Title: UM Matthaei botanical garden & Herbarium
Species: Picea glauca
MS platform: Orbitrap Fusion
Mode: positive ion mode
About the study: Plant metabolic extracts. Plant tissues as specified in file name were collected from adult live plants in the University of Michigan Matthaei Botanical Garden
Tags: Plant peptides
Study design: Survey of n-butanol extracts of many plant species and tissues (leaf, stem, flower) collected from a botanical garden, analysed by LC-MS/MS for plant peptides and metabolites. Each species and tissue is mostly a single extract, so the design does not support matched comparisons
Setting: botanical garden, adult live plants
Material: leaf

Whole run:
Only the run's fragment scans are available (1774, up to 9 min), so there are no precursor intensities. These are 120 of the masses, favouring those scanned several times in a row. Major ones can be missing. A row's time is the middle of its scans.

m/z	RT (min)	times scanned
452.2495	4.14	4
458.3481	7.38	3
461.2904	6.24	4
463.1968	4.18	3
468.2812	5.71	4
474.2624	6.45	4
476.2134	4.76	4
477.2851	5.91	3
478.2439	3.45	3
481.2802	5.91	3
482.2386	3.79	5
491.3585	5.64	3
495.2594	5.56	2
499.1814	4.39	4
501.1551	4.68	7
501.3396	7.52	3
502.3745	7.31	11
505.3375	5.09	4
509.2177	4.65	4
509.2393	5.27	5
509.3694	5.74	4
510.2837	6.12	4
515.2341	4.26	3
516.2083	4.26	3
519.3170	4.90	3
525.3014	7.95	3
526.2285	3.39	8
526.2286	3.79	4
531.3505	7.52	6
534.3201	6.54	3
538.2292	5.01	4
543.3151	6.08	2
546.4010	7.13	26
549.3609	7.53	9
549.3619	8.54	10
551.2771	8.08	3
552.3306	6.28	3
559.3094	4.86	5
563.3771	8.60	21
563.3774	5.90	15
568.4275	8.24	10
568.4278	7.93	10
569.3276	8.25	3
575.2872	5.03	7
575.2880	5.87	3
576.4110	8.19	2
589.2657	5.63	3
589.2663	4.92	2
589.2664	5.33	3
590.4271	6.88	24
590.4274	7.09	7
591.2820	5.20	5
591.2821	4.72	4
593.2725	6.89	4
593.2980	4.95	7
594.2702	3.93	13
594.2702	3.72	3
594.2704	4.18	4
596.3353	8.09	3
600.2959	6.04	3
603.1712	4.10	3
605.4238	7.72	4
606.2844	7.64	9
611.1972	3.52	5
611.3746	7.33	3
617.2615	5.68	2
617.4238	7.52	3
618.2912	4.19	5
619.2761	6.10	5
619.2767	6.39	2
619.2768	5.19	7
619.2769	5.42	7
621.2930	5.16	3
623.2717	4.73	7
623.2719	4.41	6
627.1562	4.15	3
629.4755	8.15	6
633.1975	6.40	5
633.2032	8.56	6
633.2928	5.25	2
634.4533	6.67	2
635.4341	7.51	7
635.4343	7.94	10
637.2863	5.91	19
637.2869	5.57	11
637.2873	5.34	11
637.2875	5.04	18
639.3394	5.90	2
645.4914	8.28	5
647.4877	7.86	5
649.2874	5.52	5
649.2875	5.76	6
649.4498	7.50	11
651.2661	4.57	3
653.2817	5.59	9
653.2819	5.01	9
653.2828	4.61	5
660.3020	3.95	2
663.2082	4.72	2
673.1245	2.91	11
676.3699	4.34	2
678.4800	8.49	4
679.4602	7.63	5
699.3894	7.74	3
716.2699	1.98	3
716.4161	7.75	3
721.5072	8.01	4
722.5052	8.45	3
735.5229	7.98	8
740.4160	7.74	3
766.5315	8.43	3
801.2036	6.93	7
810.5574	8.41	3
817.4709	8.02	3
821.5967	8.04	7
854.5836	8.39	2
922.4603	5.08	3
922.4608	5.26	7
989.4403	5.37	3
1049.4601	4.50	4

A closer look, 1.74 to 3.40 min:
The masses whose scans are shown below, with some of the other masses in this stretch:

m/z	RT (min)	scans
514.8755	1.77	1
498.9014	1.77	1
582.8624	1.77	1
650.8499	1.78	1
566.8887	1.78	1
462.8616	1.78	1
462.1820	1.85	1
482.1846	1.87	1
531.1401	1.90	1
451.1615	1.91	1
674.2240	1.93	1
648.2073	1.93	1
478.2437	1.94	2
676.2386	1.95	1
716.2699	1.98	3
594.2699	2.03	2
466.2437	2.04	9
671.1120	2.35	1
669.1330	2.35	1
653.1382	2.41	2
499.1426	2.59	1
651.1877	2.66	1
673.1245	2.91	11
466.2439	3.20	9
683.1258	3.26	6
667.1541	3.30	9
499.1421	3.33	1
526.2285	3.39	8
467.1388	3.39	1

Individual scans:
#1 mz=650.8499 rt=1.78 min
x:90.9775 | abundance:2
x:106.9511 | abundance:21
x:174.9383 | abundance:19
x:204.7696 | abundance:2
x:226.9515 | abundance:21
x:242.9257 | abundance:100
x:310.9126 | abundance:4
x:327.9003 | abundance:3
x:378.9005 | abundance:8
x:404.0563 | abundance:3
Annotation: Reads as inorganic or metal-containing ion. Confidence 0.80.

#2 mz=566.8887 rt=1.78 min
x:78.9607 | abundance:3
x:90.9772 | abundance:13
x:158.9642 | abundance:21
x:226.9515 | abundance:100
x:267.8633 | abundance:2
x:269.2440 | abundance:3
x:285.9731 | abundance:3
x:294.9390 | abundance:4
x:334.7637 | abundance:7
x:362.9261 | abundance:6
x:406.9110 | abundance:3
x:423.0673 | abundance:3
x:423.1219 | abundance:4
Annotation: Reads as salt cluster ion. Confidence 0.80.

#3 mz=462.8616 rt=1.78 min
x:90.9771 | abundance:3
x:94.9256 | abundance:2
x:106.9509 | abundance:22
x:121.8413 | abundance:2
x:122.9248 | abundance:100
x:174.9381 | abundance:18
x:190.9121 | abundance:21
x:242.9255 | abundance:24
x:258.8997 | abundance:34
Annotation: Reads as inorganic or metal-containing ion. Confidence 0.80.

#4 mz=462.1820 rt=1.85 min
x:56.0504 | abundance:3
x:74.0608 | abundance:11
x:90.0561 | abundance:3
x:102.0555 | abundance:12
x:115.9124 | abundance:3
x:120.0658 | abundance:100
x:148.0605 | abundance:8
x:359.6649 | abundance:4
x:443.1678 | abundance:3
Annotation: Tentative formulas, best first: C16H32NO14+ 0.83. Small ions: 120.0658 C4H10NO3+, 102.0555 C4H8NO2+, 74.0608 C3H8NO+.

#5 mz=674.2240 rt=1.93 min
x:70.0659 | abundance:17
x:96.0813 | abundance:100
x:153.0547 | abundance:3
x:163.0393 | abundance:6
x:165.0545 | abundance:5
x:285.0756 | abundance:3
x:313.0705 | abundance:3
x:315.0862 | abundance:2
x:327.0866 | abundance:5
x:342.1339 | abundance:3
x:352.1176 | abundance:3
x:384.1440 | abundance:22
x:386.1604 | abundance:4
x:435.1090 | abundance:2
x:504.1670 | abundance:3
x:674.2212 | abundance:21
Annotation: Tentative formulas, best first: C36H36NO12+ 0.46. Small ions: 96.0813 C6H10N+, 70.0659 C4H8N+.

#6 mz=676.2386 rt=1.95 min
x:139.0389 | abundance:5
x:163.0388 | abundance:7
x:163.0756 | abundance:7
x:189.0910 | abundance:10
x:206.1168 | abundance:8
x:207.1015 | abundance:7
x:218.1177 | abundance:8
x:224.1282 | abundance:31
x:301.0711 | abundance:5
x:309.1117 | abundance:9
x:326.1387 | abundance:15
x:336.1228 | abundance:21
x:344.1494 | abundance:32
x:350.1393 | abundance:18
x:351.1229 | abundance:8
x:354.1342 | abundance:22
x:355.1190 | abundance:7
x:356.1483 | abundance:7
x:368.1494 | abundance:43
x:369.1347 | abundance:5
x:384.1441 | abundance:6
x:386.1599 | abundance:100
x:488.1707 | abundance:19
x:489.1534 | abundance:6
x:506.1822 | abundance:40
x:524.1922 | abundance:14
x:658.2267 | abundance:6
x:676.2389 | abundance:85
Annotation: Likely formula C36H37NO12 ([M+H]+, ion C36H38NO12+). Confidence 0.90.
Fragment ions:
- m/z 139.0389 C7H7O3+
- m/z 163.0388 C9H7O3+
- m/z 163.0756 C10H11O2+
- m/z 189.0910 C12H13O2+
- m/z 206.1168 C12H16NO2+
- m/z 207.1015 C12H15O3+
- m/z 218.1177 C13H16NO2+
- m/z 224.1282 C12H18NO3+
- m/z 301.0711 C16H13O6+
- m/z 309.1117 C19H17O4+
- m/z 326.1387 C19H20NO4+
- m/z 336.1228 C20H18NO4+
- m/z 344.1494 C19H22NO5+
- m/z 350.1393 C21H20NO4+
- m/z 351.1229 C21H19O5+
- m/z 354.1342 C20H20NO5+
- m/z 355.1190 C20H19O6+
- m/z 356.1483 C20H22NO5+
- m/z 368.1494 C21H22NO5+
- m/z 369.1347 C21H21O6+
- m/z 384.1441 C21H22NO6+
- m/z 386.1599 C21H24NO6+
- m/z 488.1707 C28H26NO7+
- m/z 489.1534 C28H25O8+
- m/z 506.1822 C28H28NO8+
- m/z 524.1922 C28H30NO9+
- m/z 658.2267 C36H36NO11+ loss of H2O
- m/z 676.2389 precursor

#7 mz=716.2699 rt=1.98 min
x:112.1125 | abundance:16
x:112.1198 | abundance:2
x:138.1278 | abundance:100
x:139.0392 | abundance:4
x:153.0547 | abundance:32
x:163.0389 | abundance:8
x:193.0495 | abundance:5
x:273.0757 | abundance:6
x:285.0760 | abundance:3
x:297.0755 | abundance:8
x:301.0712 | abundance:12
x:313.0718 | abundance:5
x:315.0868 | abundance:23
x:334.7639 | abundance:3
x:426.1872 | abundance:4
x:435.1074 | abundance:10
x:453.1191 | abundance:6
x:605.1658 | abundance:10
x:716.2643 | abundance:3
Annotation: Tentative formulas, best first: C39H42NO12+ 0.49. Small ions: 153.0547 C8H9O3+, 138.1278 C9H16N+, 112.1125 C7H14N+.

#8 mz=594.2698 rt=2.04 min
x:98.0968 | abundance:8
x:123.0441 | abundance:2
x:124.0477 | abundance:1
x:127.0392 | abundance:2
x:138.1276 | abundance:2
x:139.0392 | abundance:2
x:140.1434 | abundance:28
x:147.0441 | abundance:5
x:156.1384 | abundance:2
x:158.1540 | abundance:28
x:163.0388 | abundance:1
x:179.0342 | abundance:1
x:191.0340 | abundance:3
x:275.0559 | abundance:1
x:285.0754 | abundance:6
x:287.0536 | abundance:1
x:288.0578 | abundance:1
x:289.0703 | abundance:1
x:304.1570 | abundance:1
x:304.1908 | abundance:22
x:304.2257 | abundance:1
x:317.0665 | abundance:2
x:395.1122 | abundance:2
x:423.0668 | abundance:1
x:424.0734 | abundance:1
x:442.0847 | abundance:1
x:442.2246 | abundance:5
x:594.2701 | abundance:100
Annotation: Likely formula C33H39NO9 ([M+H]+, ion C33H40NO9+). Confidence 0.76.
Fragment ions:
- m/z 98.0968 C6H12N+
- m/z 123.0441 C7H7O2+
- m/z 127.0392 C6H7O3+
- m/z 138.1276 C9H16N+
- m/z 139.0392 C7H7O3+
- m/z 140.1434 C9H18N+
- m/z 147.0441 C9H7O2+
- m/z 156.1384 C9H18NO+
- m/z 158.1540 C9H20NO+
- m/z 191.0340 C10H7O4+
- m/z 285.0754 C16H13O5+
- m/z 304.1908 C18H26NO3+
- m/z 317.0665 C16H13O7+
- m/z 395.1122 C22H19O7+
- m/z 442.2246 C25H32NO6+
- m/z 594.2701 precursor

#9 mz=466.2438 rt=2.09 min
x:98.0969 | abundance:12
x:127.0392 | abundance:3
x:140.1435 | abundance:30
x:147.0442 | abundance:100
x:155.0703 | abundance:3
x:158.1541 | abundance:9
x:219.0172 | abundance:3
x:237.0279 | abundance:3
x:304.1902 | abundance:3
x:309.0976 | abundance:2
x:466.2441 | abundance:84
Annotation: Likely formula C24H35NO8 ([M+H]+, ion C24H36NO8+). Confidence 0.76. Class: Organooxygen compounds.
Fragment ions:
- m/z 98.0969 C6H12N+
- m/z 140.1435 C9H18N+
- m/z 147.0442 C9H7O2+
- m/z 158.1541 C9H20NO+
- m/z 466.2441 precursor
Chance of each structure for C24H35NO8 [M+H]+:
- 0.14 CC(CC1CCCCN1C)OC(=O)C=Cc1ccc(OC2OC(CO)C(O)C(O)C2O)cc1 (in silico)
- 0.86 none of these

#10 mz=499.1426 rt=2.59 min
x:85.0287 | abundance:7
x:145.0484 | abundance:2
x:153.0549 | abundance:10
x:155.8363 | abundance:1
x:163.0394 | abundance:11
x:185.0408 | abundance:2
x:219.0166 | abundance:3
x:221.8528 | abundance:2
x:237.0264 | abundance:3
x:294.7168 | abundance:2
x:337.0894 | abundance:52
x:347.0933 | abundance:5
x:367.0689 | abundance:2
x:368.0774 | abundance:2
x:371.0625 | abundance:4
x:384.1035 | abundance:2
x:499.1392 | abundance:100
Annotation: Mass differences fit C6H10O5 to 337.0894. Small ions: 153.0549 C8H9O3+, 85.0287 C4H5O2+.

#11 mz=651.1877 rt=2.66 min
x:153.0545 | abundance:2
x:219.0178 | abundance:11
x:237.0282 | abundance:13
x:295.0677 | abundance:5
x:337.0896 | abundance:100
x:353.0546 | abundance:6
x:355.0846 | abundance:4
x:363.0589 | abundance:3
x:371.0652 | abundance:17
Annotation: Not annotated.

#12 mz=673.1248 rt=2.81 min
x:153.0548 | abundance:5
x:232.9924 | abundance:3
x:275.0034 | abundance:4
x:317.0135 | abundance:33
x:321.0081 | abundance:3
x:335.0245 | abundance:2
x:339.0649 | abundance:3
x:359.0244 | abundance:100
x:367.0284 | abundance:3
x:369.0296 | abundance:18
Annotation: Ion C27H29O20+; neutral C27H28O20, RDBE 14; structure open.
Fragment ions:
- m/z 153.0548 C8H9O3+
- m/z 275.0034 C9H7O10+
- m/z 317.0135 C11H9O11+
- m/z 359.0244 C13H11O12+
- m/z 369.0296 C11H13O14+

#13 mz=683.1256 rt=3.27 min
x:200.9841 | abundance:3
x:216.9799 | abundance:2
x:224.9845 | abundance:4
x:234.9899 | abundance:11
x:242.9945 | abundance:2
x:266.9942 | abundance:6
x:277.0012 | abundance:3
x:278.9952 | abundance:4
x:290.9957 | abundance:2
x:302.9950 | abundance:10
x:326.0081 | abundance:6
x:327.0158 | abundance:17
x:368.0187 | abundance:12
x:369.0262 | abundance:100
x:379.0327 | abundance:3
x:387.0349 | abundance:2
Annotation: Best ion formula, uncertain: C27H32KO18+. Another ion of the same compound would help confirm this. Confidence 0.52.

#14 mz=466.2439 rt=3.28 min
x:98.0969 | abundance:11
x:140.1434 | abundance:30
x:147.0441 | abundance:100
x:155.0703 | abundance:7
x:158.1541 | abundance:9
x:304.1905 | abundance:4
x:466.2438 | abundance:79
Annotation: Likely formula C24H35NO8 ([M+H]+, ion C24H36NO8+). Confidence 0.76. Class: Organooxygen compounds.
Fragment ions:
- m/z 98.0969 C6H12N+
- m/z 140.1434 C9H18N+
- m/z 147.0441 C9H7O2+
- m/z 155.0703 C8H11O3+
- m/z 158.1541 C9H20NO+
- m/z 466.2438 precursor
Chance of each structure for C24H35NO8 [M+H]+:
- 0.14 CC(CC1CCCCN1C)OC(=O)C=Cc1ccc(OC2OC(CO)C(O)C(O)C2O)cc1 (in silico)
- 0.86 none of these

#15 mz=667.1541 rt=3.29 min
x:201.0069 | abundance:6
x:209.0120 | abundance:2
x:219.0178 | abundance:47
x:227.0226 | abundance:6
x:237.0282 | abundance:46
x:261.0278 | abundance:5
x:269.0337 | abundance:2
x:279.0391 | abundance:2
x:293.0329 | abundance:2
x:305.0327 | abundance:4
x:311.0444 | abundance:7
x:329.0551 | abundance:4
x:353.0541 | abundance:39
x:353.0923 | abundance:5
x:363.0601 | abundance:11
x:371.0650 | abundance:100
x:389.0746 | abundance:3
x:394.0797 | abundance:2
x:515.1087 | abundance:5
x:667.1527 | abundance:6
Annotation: Best ion formula, uncertain: C29H31O18+. This scan alone may not settle the call.

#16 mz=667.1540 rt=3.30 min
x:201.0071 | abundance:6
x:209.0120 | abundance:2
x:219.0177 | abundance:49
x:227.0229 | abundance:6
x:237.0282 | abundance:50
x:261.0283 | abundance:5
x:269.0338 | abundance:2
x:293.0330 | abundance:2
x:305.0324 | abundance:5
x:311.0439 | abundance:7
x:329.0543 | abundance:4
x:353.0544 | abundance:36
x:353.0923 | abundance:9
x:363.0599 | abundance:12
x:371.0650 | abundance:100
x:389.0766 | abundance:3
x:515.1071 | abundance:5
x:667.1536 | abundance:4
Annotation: Best ion formula, uncertain: C29H31O18+. This scan alone may not settle the call.

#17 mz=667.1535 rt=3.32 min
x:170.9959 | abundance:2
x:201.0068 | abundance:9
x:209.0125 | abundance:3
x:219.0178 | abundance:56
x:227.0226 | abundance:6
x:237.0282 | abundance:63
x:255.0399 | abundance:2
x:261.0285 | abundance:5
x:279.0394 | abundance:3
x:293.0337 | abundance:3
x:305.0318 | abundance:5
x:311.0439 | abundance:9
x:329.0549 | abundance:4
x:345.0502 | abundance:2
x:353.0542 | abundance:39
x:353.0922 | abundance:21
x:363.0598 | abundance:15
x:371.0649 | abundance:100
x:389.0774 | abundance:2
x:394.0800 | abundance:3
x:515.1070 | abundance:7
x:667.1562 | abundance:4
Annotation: Best ion formula, uncertain: C29H31O18+. This scan alone may not settle the call.

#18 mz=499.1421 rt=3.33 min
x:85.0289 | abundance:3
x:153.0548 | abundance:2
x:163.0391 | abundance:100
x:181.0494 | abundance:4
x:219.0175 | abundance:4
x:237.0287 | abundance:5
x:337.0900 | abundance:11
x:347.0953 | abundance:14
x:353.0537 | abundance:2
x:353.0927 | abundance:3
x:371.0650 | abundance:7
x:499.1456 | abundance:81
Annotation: Best ion formula, uncertain: C20H28NaO13+. Confidence 0.81.
Fragment ions:
- m/z 163.0391 C9H7O3+
- m/z 337.0900 C14H18NaO8+
- m/z 347.0953 C12H20NaO10+
- m/z 499.1456 precursor

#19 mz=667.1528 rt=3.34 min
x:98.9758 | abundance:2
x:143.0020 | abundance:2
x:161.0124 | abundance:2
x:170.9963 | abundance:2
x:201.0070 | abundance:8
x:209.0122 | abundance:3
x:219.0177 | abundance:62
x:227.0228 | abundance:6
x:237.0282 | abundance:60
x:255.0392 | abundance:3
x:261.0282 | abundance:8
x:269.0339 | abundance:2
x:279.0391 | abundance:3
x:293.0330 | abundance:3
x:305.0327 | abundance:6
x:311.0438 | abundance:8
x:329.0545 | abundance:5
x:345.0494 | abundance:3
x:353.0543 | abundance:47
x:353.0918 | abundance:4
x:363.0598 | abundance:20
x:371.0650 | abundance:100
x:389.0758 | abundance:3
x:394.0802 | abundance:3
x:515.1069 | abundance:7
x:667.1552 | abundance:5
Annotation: Best ion formula, uncertain: C29H31O18+. This scan alone may not settle the call.

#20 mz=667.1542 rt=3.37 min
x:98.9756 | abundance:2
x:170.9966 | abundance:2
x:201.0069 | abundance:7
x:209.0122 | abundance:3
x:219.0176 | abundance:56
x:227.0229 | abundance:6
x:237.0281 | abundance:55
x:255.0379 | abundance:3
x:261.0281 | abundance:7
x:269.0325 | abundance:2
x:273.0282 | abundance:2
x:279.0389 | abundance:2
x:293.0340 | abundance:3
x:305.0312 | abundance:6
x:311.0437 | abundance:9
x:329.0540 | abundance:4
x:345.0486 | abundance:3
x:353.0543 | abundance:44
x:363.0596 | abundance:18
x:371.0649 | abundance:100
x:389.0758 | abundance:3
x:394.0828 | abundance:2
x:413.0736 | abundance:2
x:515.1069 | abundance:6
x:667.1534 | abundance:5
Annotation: Best ion formula, uncertain: C29H31O18+. This scan alone may not settle the call.

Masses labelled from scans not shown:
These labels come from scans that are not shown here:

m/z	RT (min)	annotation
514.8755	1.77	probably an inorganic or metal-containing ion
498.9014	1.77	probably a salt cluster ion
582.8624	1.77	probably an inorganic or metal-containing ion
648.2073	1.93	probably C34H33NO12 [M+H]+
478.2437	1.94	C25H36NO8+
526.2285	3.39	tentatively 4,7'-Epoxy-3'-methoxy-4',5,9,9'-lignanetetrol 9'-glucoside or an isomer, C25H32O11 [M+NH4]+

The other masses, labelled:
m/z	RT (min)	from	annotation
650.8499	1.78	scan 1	probably an inorganic or metal-containing ion
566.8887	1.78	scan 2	probably a salt cluster ion
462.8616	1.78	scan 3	probably an inorganic or metal-containing ion
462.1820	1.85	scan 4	unknown
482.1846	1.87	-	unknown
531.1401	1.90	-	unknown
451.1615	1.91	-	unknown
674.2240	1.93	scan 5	unknown
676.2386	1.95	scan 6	probably C36H37NO12 [M+H]+
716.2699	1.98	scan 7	unknown
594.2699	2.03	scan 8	probably C33H39NO9 [M+H]+
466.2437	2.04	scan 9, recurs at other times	probably C24H35NO8 [M+H]+ (perhaps background, or a peak's tail)
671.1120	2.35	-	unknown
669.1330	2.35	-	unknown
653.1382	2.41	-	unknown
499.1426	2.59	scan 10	unknown
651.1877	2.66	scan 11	unknown
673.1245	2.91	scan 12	C27H29O20+
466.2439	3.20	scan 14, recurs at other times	probably C24H35NO8 [M+H]+ (perhaps background, or a peak's tail)
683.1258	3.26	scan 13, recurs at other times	tentatively C27H32KO18+ (perhaps background, or a peak's tail)
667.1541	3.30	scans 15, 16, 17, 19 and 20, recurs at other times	tentatively C29H31O18+ (perhaps background, or a peak's tail)
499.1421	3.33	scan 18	tentatively C20H28NaO13+
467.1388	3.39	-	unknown